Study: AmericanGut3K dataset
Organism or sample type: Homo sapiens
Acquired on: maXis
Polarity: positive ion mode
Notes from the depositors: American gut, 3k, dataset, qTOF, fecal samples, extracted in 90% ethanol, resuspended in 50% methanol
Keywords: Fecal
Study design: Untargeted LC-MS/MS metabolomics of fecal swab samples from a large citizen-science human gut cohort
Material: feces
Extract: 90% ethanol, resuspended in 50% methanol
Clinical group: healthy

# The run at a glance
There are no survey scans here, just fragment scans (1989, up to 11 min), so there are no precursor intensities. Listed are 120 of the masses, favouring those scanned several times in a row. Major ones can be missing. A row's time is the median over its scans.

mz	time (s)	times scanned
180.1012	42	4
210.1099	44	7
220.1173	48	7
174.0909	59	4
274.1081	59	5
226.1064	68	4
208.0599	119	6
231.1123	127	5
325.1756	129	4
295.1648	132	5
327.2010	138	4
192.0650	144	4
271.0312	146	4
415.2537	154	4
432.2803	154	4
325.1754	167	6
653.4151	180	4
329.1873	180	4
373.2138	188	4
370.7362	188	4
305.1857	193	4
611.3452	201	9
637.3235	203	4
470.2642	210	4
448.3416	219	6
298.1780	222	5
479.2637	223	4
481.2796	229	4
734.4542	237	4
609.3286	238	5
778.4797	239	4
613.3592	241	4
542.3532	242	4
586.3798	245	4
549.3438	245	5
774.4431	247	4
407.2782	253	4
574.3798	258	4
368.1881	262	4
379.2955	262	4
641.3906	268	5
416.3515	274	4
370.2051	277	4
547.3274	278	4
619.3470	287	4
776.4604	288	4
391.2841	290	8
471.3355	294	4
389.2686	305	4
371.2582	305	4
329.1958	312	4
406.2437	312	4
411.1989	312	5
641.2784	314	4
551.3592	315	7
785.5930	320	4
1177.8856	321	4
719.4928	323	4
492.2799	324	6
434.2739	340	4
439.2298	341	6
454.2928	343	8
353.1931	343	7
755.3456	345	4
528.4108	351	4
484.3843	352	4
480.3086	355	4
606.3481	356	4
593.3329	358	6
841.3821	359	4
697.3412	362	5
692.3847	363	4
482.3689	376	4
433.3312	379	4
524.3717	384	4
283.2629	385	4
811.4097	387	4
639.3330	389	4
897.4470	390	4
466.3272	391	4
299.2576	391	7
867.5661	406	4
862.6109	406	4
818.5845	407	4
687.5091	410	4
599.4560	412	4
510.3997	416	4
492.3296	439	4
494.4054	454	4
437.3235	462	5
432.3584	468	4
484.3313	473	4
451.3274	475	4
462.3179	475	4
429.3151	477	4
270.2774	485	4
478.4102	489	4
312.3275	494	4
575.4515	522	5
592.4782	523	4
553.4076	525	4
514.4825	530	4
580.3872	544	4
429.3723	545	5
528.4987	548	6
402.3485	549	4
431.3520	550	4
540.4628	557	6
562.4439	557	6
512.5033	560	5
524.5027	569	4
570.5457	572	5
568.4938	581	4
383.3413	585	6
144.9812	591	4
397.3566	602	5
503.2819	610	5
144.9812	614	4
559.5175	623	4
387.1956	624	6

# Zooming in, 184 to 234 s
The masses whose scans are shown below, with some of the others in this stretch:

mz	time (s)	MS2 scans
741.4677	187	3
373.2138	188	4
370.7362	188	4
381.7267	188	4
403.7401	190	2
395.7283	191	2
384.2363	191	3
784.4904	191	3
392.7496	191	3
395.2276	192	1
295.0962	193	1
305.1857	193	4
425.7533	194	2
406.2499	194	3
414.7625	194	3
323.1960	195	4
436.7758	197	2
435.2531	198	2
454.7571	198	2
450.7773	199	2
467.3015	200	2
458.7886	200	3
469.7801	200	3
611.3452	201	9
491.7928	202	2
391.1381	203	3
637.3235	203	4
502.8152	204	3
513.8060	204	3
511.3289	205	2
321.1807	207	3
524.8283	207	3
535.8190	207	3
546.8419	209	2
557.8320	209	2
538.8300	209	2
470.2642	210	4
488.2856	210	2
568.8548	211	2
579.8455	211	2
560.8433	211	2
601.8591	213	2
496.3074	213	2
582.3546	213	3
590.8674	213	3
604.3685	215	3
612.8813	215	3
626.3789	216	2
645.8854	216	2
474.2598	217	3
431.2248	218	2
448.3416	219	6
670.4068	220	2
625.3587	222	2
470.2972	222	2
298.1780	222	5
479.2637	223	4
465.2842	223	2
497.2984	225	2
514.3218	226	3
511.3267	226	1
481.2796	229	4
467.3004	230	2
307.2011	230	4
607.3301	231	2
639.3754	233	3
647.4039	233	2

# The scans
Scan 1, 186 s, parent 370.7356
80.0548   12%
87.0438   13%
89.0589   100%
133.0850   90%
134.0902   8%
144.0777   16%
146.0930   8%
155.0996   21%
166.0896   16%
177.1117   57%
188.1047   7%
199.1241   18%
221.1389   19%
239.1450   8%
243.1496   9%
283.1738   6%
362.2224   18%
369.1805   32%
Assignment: By mass alone: 89.0589 C4H9O2+, 87.0438 C4H7O2+.

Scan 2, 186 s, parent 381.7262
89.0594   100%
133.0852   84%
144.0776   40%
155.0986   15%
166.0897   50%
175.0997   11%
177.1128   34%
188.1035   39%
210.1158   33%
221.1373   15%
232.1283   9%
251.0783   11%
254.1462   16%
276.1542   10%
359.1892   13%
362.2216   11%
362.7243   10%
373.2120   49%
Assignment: By mass alone: 89.0594 C4H9O2+.

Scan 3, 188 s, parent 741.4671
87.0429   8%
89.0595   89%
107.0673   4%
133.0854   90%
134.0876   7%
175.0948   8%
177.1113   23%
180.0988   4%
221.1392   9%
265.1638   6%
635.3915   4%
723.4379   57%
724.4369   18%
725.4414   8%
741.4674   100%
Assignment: Precursor loses NH3 to 724.4369. By mass alone: 89.0595 C4H9O2+, 87.0429 C4H7O2+.

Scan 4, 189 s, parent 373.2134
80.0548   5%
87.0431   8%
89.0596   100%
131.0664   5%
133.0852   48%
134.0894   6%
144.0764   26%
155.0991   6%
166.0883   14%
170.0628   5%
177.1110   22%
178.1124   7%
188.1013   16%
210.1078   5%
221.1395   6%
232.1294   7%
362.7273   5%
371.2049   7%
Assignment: Reads as magnesium adduct ion (MgC11H33N4O8+).

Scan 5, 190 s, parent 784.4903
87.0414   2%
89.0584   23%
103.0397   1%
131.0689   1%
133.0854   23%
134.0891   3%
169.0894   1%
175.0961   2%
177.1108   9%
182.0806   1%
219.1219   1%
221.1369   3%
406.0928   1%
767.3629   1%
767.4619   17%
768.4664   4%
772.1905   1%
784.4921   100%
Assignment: [M+NH4]+ of C34H70O18, probably HO-PEG17-OH, OCCOCCOCCOCCOCCOCCOCCOCCOCCOCCOCCOCCOCCOCCOCCOCCOCCO. Likely class: Organooxygen compounds.
Possible structures for C34H70O18 [M+NH4]+ (probability): HO-PEG17-OH, OCCOCCOCCOCCOCCOCCOCCOCCOCCOCCOCCOCCOCCOCCOCCOCCOCCO 79%; not listed 21%
Fragment ions: 89.0584 = C4H9O2+ from *CCOCCO; 131.0689 = C6H11O3+; 133.0854 = C6H13O3+ from *CCOCCOCCO; 175.0961 = C8H15O4+; 177.1108 = C8H17O4+ from *CCOCCOCCOCCO; 182.0806 = C9H12NO3+; 219.1219 = C10H19O5+; 221.1369 = C10H21O5+ from *CCOCCOCCOCCOCCO; 767.4619 = C34H71O18+ loss of NH3; 784.4921 = C34H74NO18+ precursor

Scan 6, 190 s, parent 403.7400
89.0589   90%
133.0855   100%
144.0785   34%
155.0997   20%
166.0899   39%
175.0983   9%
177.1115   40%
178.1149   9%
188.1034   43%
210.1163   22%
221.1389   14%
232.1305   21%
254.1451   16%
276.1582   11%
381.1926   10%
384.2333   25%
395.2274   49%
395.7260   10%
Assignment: By mass alone: 89.0589 C4H9O2+.

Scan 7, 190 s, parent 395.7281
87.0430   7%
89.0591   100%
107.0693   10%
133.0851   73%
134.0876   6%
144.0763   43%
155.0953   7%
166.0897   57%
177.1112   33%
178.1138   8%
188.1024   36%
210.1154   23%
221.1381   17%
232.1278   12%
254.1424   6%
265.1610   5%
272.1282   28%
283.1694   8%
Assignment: By mass alone: 107.0693 C4H11O3+, 89.0591 C4H9O2+, 87.0430 C4H7O2+.

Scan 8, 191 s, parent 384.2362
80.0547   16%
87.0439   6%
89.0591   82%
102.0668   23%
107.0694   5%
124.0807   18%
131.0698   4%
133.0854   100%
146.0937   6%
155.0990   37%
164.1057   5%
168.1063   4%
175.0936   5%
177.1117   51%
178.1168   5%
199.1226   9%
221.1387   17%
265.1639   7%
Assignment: Tentative composition C20H34NO6+. A better scan would help confirm this.
Fragment ions: 87.0439 = C4H7O2+; 89.0591 = C4H9O2+; 107.0694 = C4H11O3+; 131.0698 = C6H11O3+; 133.0854 = C6H13O3+; 164.1057 = C10H14NO+; 177.1117 = C8H17O4+; 221.1387 = C10H21O5+; 265.1639 = C12H25O6+

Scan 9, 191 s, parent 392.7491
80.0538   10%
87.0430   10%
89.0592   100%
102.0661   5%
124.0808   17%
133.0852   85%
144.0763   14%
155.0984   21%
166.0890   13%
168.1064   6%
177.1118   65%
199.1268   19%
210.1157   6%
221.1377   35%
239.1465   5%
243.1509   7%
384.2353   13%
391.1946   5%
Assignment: By mass alone: 89.0592 C4H9O2+, 87.0430 C4H7O2+.

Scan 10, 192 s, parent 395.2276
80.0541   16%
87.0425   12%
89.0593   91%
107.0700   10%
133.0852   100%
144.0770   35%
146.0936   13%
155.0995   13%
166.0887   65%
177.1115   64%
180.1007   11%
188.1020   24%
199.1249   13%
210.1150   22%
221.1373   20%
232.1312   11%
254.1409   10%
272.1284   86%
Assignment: Tentative composition C18H35O9+. This ion alone may not settle the call.
Fragment ions: 89.0593 = C4H9O2+; 107.0700 = C4H11O3+; 133.0852 = C6H13O3+; 177.1115 = C8H17O4+; 221.1373 = C10H21O5+

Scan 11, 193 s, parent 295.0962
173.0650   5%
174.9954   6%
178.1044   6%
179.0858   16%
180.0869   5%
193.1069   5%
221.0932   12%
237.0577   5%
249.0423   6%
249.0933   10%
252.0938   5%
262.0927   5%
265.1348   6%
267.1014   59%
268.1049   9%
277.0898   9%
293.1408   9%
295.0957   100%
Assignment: Ion formula C18H15O4+; adduct and structure open.
Fragment ions: 179.0858 = C14H11+; 267.1014 = C17H15O3+ loss of CO; 295.0957 = C18H15O4+ precursor

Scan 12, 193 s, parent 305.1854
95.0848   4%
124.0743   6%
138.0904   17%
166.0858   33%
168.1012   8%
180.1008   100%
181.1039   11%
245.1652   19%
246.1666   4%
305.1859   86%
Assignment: Ion formula C17H25N2O3+; adduct and structure open.
Fragment ions: 95.0848 = C7H11+; 124.0743 = C7H10NO+; 138.0904 = C8H12NO+; 166.0858 = C9H12NO2+; 168.1012 = C9H14NO2+; 180.1008 = C10H14NO2+; 245.1652 = C15H21N2O+ loss of C2H4O2; 305.1859 = C17H25N2O3+ precursor

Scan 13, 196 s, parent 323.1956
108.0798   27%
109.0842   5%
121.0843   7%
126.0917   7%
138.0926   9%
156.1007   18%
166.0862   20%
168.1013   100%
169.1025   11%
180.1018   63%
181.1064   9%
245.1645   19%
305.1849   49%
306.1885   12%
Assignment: Tentative composition C17H27N2O4+.
Fragment ions: 108.0798 = C7H10N+; 126.0917 = C7H12NO+; 156.1007 = C8H14NO2+; 166.0862 = C9H12NO2+; 168.1013 = C9H14NO2+; 180.1018 = C10H14NO2+; 245.1645 = C15H21N2O+ loss of C2H6O3; 305.1849 = C17H25N2O3+ loss of H2O

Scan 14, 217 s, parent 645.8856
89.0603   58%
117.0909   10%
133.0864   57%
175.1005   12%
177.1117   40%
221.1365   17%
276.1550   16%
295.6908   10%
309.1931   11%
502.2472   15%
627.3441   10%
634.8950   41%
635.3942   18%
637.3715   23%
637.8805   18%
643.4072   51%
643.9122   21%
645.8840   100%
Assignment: By mass alone: 133.0864 C6H13O3+, 117.0909 C6H13O2+, 89.0603 C4H9O2+.

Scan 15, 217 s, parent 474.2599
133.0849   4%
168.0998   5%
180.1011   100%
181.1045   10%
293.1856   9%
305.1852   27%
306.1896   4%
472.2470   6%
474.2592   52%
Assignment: Tentative formulas, best first: C25H36N3O6+ 0.15.

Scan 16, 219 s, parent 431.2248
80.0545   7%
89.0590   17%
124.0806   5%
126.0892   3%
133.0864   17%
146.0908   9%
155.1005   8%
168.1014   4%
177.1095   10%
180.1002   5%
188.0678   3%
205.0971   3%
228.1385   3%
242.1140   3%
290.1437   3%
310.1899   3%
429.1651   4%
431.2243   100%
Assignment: Tentative composition C19H36NaO9+. This ion alone may not settle the call.

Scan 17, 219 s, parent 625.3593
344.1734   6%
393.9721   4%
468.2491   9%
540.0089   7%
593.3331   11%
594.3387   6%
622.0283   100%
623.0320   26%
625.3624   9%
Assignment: Ion formula C34H49N4O7+; adduct and structure open. A better scan would help confirm this. Some main peaks are unassigned, so the spectrum may be mixed.

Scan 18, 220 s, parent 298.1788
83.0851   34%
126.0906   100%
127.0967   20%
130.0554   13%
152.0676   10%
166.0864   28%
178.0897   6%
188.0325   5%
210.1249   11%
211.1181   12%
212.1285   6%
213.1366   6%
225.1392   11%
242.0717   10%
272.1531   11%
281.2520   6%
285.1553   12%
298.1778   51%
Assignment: Tentative formulas, best first: C19H24NO2+ 0.30. By mass alone: 83.0851 C6H11+.

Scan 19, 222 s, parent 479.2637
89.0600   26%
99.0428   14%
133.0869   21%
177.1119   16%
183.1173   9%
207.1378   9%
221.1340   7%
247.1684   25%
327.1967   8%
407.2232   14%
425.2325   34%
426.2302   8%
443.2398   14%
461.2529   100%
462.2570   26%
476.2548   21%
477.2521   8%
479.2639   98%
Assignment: Likely formula C26H38O8 ([M+H]+, ion C26H39O8+).
Fragment ions: 89.0600 = C4H9O2+; 99.0428 = C5H7O2+; 177.1119 = C8H17O4+; 183.1173 = C14H15+; 207.1378 = C13H19O2+; 247.1684 = C16H23O2+; 425.2325 = C26H33O5+ loss of 3 H2O; 443.2398 = C26H35O6+ loss of 2 H2O; 461.2529 = C26H37O7+ loss of H2O; 479.2639 = C26H39O8+ precursor

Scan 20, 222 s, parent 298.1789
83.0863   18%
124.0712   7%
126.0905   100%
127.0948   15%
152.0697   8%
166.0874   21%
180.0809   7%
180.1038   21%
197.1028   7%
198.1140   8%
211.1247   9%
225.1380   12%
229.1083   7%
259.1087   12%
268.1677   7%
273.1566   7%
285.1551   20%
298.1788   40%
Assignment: Tentative formulas, best first: C19H24NO2+ 0.33.

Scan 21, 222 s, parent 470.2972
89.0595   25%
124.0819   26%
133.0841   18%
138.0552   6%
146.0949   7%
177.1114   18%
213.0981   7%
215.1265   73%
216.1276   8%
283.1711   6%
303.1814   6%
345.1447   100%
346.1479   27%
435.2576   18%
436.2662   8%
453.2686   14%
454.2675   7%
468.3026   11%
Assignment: Tentative composition C21H44NO10+. A better scan would help confirm this.

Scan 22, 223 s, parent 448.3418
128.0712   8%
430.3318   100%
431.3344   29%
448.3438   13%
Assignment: Ion formula C27H46NO4+; adduct and structure open. A better scan would help confirm this.
Fragment ions: 430.3318 = C27H44NO3+ loss of H2O; 448.3438 = C27H46NO4+ precursor

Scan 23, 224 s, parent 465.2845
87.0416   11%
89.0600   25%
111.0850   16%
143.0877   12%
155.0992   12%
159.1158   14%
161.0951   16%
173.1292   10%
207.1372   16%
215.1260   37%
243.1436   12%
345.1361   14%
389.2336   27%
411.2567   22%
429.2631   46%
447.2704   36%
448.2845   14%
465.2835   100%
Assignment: Tentative composition C26H41O7+.

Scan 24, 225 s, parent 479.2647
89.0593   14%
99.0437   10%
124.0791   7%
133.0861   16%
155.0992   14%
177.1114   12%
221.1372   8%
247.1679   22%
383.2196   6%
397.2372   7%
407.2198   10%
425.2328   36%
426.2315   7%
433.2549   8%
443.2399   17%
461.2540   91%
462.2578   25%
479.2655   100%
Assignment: Likely formula C26H38O8 ([M+H]+, ion C26H39O8+).
Fragment ions: 89.0593 = C4H9O2+; 99.0437 = C5H7O2+; 133.0861 = C6H13O3+; 177.1114 = C8H17O4+; 221.1372 = C10H21O5+; 247.1679 = C16H23O2+; 383.2196 = C24H31O4+; 397.2372 = C25H33O4+; 407.2198 = C26H31O4+; 425.2328 = C26H33O5+ loss of 3 H2O; 433.2549 = C25H37O6+ loss of CH2O2; 443.2399 = C26H35O6+ loss of 2 H2O; 461.2540 = C26H37O7+ loss of H2O; 479.2655 = C26H39O8+ precursor

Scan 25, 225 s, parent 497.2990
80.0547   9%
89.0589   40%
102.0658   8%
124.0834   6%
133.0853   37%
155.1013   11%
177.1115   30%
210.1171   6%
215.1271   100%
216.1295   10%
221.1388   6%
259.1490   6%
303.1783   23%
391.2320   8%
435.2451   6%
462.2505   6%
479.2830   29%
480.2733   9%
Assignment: Tentative composition C23H45O11+. A better scan would help confirm this.
Possible structures for C23H44O11 [M+H]+ (probability): C#CCOCCOCCOCCOCCOCCOCCOCCOCCOCCOCCO 13%; not listed 87%
Fragment ions: 89.0589 = C4H9O2+; 133.0853 = C6H13O3+; 177.1115 = C8H17O4+; 215.1271 = C11H19O4+; 221.1388 = C10H21O5+; 303.1783 = C15H27O6+; 391.2320 = C19H35O8+; 479.2830 = C23H43O10+ loss of H2O

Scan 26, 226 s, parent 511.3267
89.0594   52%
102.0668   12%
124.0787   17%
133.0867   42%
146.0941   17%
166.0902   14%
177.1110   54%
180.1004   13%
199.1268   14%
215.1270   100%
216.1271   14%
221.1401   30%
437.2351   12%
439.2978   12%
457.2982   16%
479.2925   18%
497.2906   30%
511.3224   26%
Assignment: Tentative composition C28H47O8+. A better scan would help confirm this.
Fragment ions: 215.1270 = C11H19O4+; 511.3224 = C28H47O8+ precursor

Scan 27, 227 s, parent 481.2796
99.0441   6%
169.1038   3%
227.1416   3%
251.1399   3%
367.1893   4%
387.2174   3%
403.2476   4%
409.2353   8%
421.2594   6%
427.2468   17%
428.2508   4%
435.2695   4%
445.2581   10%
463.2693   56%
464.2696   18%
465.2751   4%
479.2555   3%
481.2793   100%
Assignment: Likely formula C26H40O8 ([M+H]+, ion C26H41O8+).
Fragment ions: 99.0441 = C5H7O2+; 227.1416 = C16H19O+; 367.1893 = C23H27O4+; 387.2174 = C23H31O5+; 403.2476 = C24H35O5+ loss of C2H6O3; 409.2353 = C26H33O4+; 421.2594 = C24H37O6+ loss of C2H4O2; 427.2468 = C26H35O5+ loss of 3 H2O; 445.2581 = C26H37O6+ loss of 2 H2O; 463.2693 = C26H39O7+ loss of H2O; 481.2793 = C26H41O8+ precursor

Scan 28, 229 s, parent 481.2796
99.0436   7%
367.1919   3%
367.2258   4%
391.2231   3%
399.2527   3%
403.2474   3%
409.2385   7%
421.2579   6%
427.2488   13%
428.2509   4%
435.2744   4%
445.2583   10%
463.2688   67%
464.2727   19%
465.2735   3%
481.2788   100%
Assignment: Likely formula C26H40O8 ([M+H]+, ion C26H41O8+).
Fragment ions: 99.0436 = C5H7O2+; 367.2258 = C24H31O3+; 391.2231 = C26H31O3+; 399.2527 = C25H35O4+; 403.2474 = C24H35O5+ loss of C2H6O3; 421.2579 = C24H37O6+ loss of C2H4O2; 427.2488 = C26H35O5+ loss of 3 H2O; 435.2744 = C25H39O6+ loss of CH2O2; 445.2583 = C26H37O6+ loss of 2 H2O; 463.2688 = C26H39O7+ loss of H2O; 481.2788 = C26H41O8+ precursor

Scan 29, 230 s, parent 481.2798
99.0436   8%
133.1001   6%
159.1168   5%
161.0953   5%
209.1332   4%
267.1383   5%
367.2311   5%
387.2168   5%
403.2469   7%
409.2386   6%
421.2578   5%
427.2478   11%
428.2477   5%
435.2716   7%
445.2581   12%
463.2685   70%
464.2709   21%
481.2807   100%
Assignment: Likely formula C26H40O8 ([M+H]+, ion C26H41O8+).
Fragment ions: 99.0436 = C5H7O2+; 133.1001 = C10H13+; 159.1168 = C12H15+; 161.0953 = C11H13O+; 367.2311 = C17H35O8+; 387.2168 = C23H31O5+; 403.2469 = C24H35O5+ loss of C2H6O3; 421.2578 = C24H37O6+ loss of C2H4O2; 427.2478 = C26H35O5+ loss of 3 H2O; 435.2716 = C25H39O6+ loss of CH2O2; 445.2581 = C26H37O6+ loss of 2 H2O; 463.2685 = C26H39O7+ loss of H2O; 481.2807 = C26H41O8+ precursor

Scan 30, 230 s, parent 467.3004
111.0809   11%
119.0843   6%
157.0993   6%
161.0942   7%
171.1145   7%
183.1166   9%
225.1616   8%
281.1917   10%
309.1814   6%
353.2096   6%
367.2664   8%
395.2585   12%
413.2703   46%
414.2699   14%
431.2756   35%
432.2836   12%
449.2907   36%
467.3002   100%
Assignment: Likely formula C26H42O7 ([M+H]+, ion C26H43O7+).
Fragment ions: 111.0809 = C7H11O+; 119.0843 = C9H11+; 183.1166 = C14H15+; 225.1616 = C17H21+; 353.2096 = C23H29O3+; 367.2664 = C18H39O7+; 395.2585 = C26H35O3+; 431.2756 = C26H39O5+ loss of 2 H2O; 432.2836 = C26H40O5+•; 449.2907 = C26H41O6+ loss of H2O; 467.3002 = C26H43O7+ precursor

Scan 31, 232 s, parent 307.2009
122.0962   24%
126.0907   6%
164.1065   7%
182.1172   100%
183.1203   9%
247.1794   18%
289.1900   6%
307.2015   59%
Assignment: Tentative composition C17H27N2O3+.
Fragment ions: 122.0962 = C8H12N+; 126.0907 = C7H12NO+; 164.1065 = C10H14NO+; 182.1172 = C10H16NO2+; 247.1794 = C15H23N2O+ loss of C2H4O2; 289.1900 = C17H25N2O2+ loss of H2O; 307.2015 = C17H27N2O3+ precursor

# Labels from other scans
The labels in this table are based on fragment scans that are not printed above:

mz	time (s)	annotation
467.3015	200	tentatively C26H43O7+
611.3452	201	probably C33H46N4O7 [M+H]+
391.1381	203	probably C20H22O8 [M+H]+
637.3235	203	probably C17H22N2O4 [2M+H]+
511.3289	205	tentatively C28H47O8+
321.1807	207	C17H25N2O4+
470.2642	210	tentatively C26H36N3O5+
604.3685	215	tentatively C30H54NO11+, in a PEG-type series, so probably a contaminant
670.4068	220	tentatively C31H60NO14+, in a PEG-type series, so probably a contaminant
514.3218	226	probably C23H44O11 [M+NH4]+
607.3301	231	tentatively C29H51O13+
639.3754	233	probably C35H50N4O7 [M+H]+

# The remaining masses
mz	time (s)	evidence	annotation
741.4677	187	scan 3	unlabelled
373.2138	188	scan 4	probably a magnesium adduct ion, in a PEG-type series, so probably a contaminant
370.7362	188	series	probably a PEG-type polymer or detergent, one of a series 44.026 Da apart in neutral mass
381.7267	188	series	probably a PEG-type polymer or detergent, one of a series 44.026 Da apart in neutral mass
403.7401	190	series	probably a PEG-type polymer or detergent, one of a series 44.026 Da apart in neutral mass
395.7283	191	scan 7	unlabelled
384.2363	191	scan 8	tentatively C20H34NO6+
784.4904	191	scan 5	likely HO-PEG17-OH, C34H70O18 [M+NH4]+, usually a lab contaminant
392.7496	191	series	probably a PEG-type polymer or detergent, one of a series 44.026 Da apart in neutral mass
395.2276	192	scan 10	tentatively C18H35O9+, in a PEG-type series, so probably a contaminant
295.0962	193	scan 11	C18H15O4+
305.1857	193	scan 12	C17H25N2O3+
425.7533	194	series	probably a PEG-type polymer or detergent, one of a series 44.026 Da apart in neutral mass
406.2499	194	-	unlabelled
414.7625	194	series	probably a PEG-type polymer or detergent, one of a series 44.026 Da apart in neutral mass
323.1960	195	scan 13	tentatively C17H27N2O4+
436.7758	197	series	probably a PEG-type polymer or detergent, one of a series 44.026 Da apart in neutral mass
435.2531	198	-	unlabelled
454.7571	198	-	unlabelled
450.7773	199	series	probably a PEG-type polymer or detergent, one of a series 44.026 Da apart in neutral mass
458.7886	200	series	probably a PEG-type polymer or detergent, one of a series 44.026 Da apart in neutral mass
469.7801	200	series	probably a PEG-type polymer or detergent, one of a series 44.026 Da apart in neutral mass
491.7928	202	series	probably a PEG-type polymer or detergent, one of a series 44.026 Da apart in neutral mass
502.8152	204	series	probably a PEG-type polymer or detergent, one of a series 44.026 Da apart in neutral mass
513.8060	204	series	probably a PEG-type polymer or detergent, one of a series 44.026 Da apart in neutral mass
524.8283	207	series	probably a PEG-type polymer or detergent, one of a series 44.026 Da apart in neutral mass
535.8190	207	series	probably a PEG-type polymer or detergent, one of a series 44.026 Da apart in neutral mass
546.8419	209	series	probably a PEG-type polymer or detergent, one of a series 44.026 Da apart in neutral mass
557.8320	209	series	probably a PEG-type polymer or detergent, one of a series 44.026 Da apart in neutral mass
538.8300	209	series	probably a PEG-type polymer or detergent, one of a series 44.026 Da apart in neutral mass
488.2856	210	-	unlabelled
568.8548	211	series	probably a PEG-type polymer or detergent, one of a series 44.026 Da apart in neutral mass
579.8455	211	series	probably a PEG-type polymer or detergent, one of a series 44.026 Da apart in neutral mass
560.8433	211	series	probably a PEG-type polymer or detergent, one of a series 44.026 Da apart in neutral mass
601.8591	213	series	probably a PEG-type polymer or detergent, one of a series 44.026 Da apart in neutral mass
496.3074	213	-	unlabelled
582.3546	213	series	probably a PEG-type polymer or detergent, one of a series 44.026 Da apart in neutral mass
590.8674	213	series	probably a PEG-type polymer or detergent, one of a series 44.026 Da apart in neutral mass
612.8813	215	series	probably a PEG-type polymer or detergent, one of a series 44.026 Da apart in neutral mass
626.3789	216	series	probably a PEG-type polymer or detergent, one of a series 44.026 Da apart in neutral mass
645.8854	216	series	probably a PEG-type polymer or detergent, one of a series 44.026 Da apart in neutral mass
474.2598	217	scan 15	unlabelled
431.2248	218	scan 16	tentatively C19H36NaO9+
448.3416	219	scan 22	probably C27H46NO4+
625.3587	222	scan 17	probably C34H49N4O7+ (the spectrum may be mixed)
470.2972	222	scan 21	tentatively C21H44NO10+
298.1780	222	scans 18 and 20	unlabelled
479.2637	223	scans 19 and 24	probably C26H38O8 [M+H]+
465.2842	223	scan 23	tentatively C26H41O7+
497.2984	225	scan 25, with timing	probably [M+H]+ of the molecule that gives 514.3218 (C23H44O11)
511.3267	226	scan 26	tentatively C28H47O8+
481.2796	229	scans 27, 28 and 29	probably C26H40O8 [M+H]+
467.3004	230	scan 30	probably C26H42O7 [M+H]+
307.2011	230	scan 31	tentatively C17H27N2O3+
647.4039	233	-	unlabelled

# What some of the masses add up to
- At 226 s, 2 masses probably come from one molecule, C23H44O11: 514.3218 [M+NH4]+ and 497.2984 [M+H]+.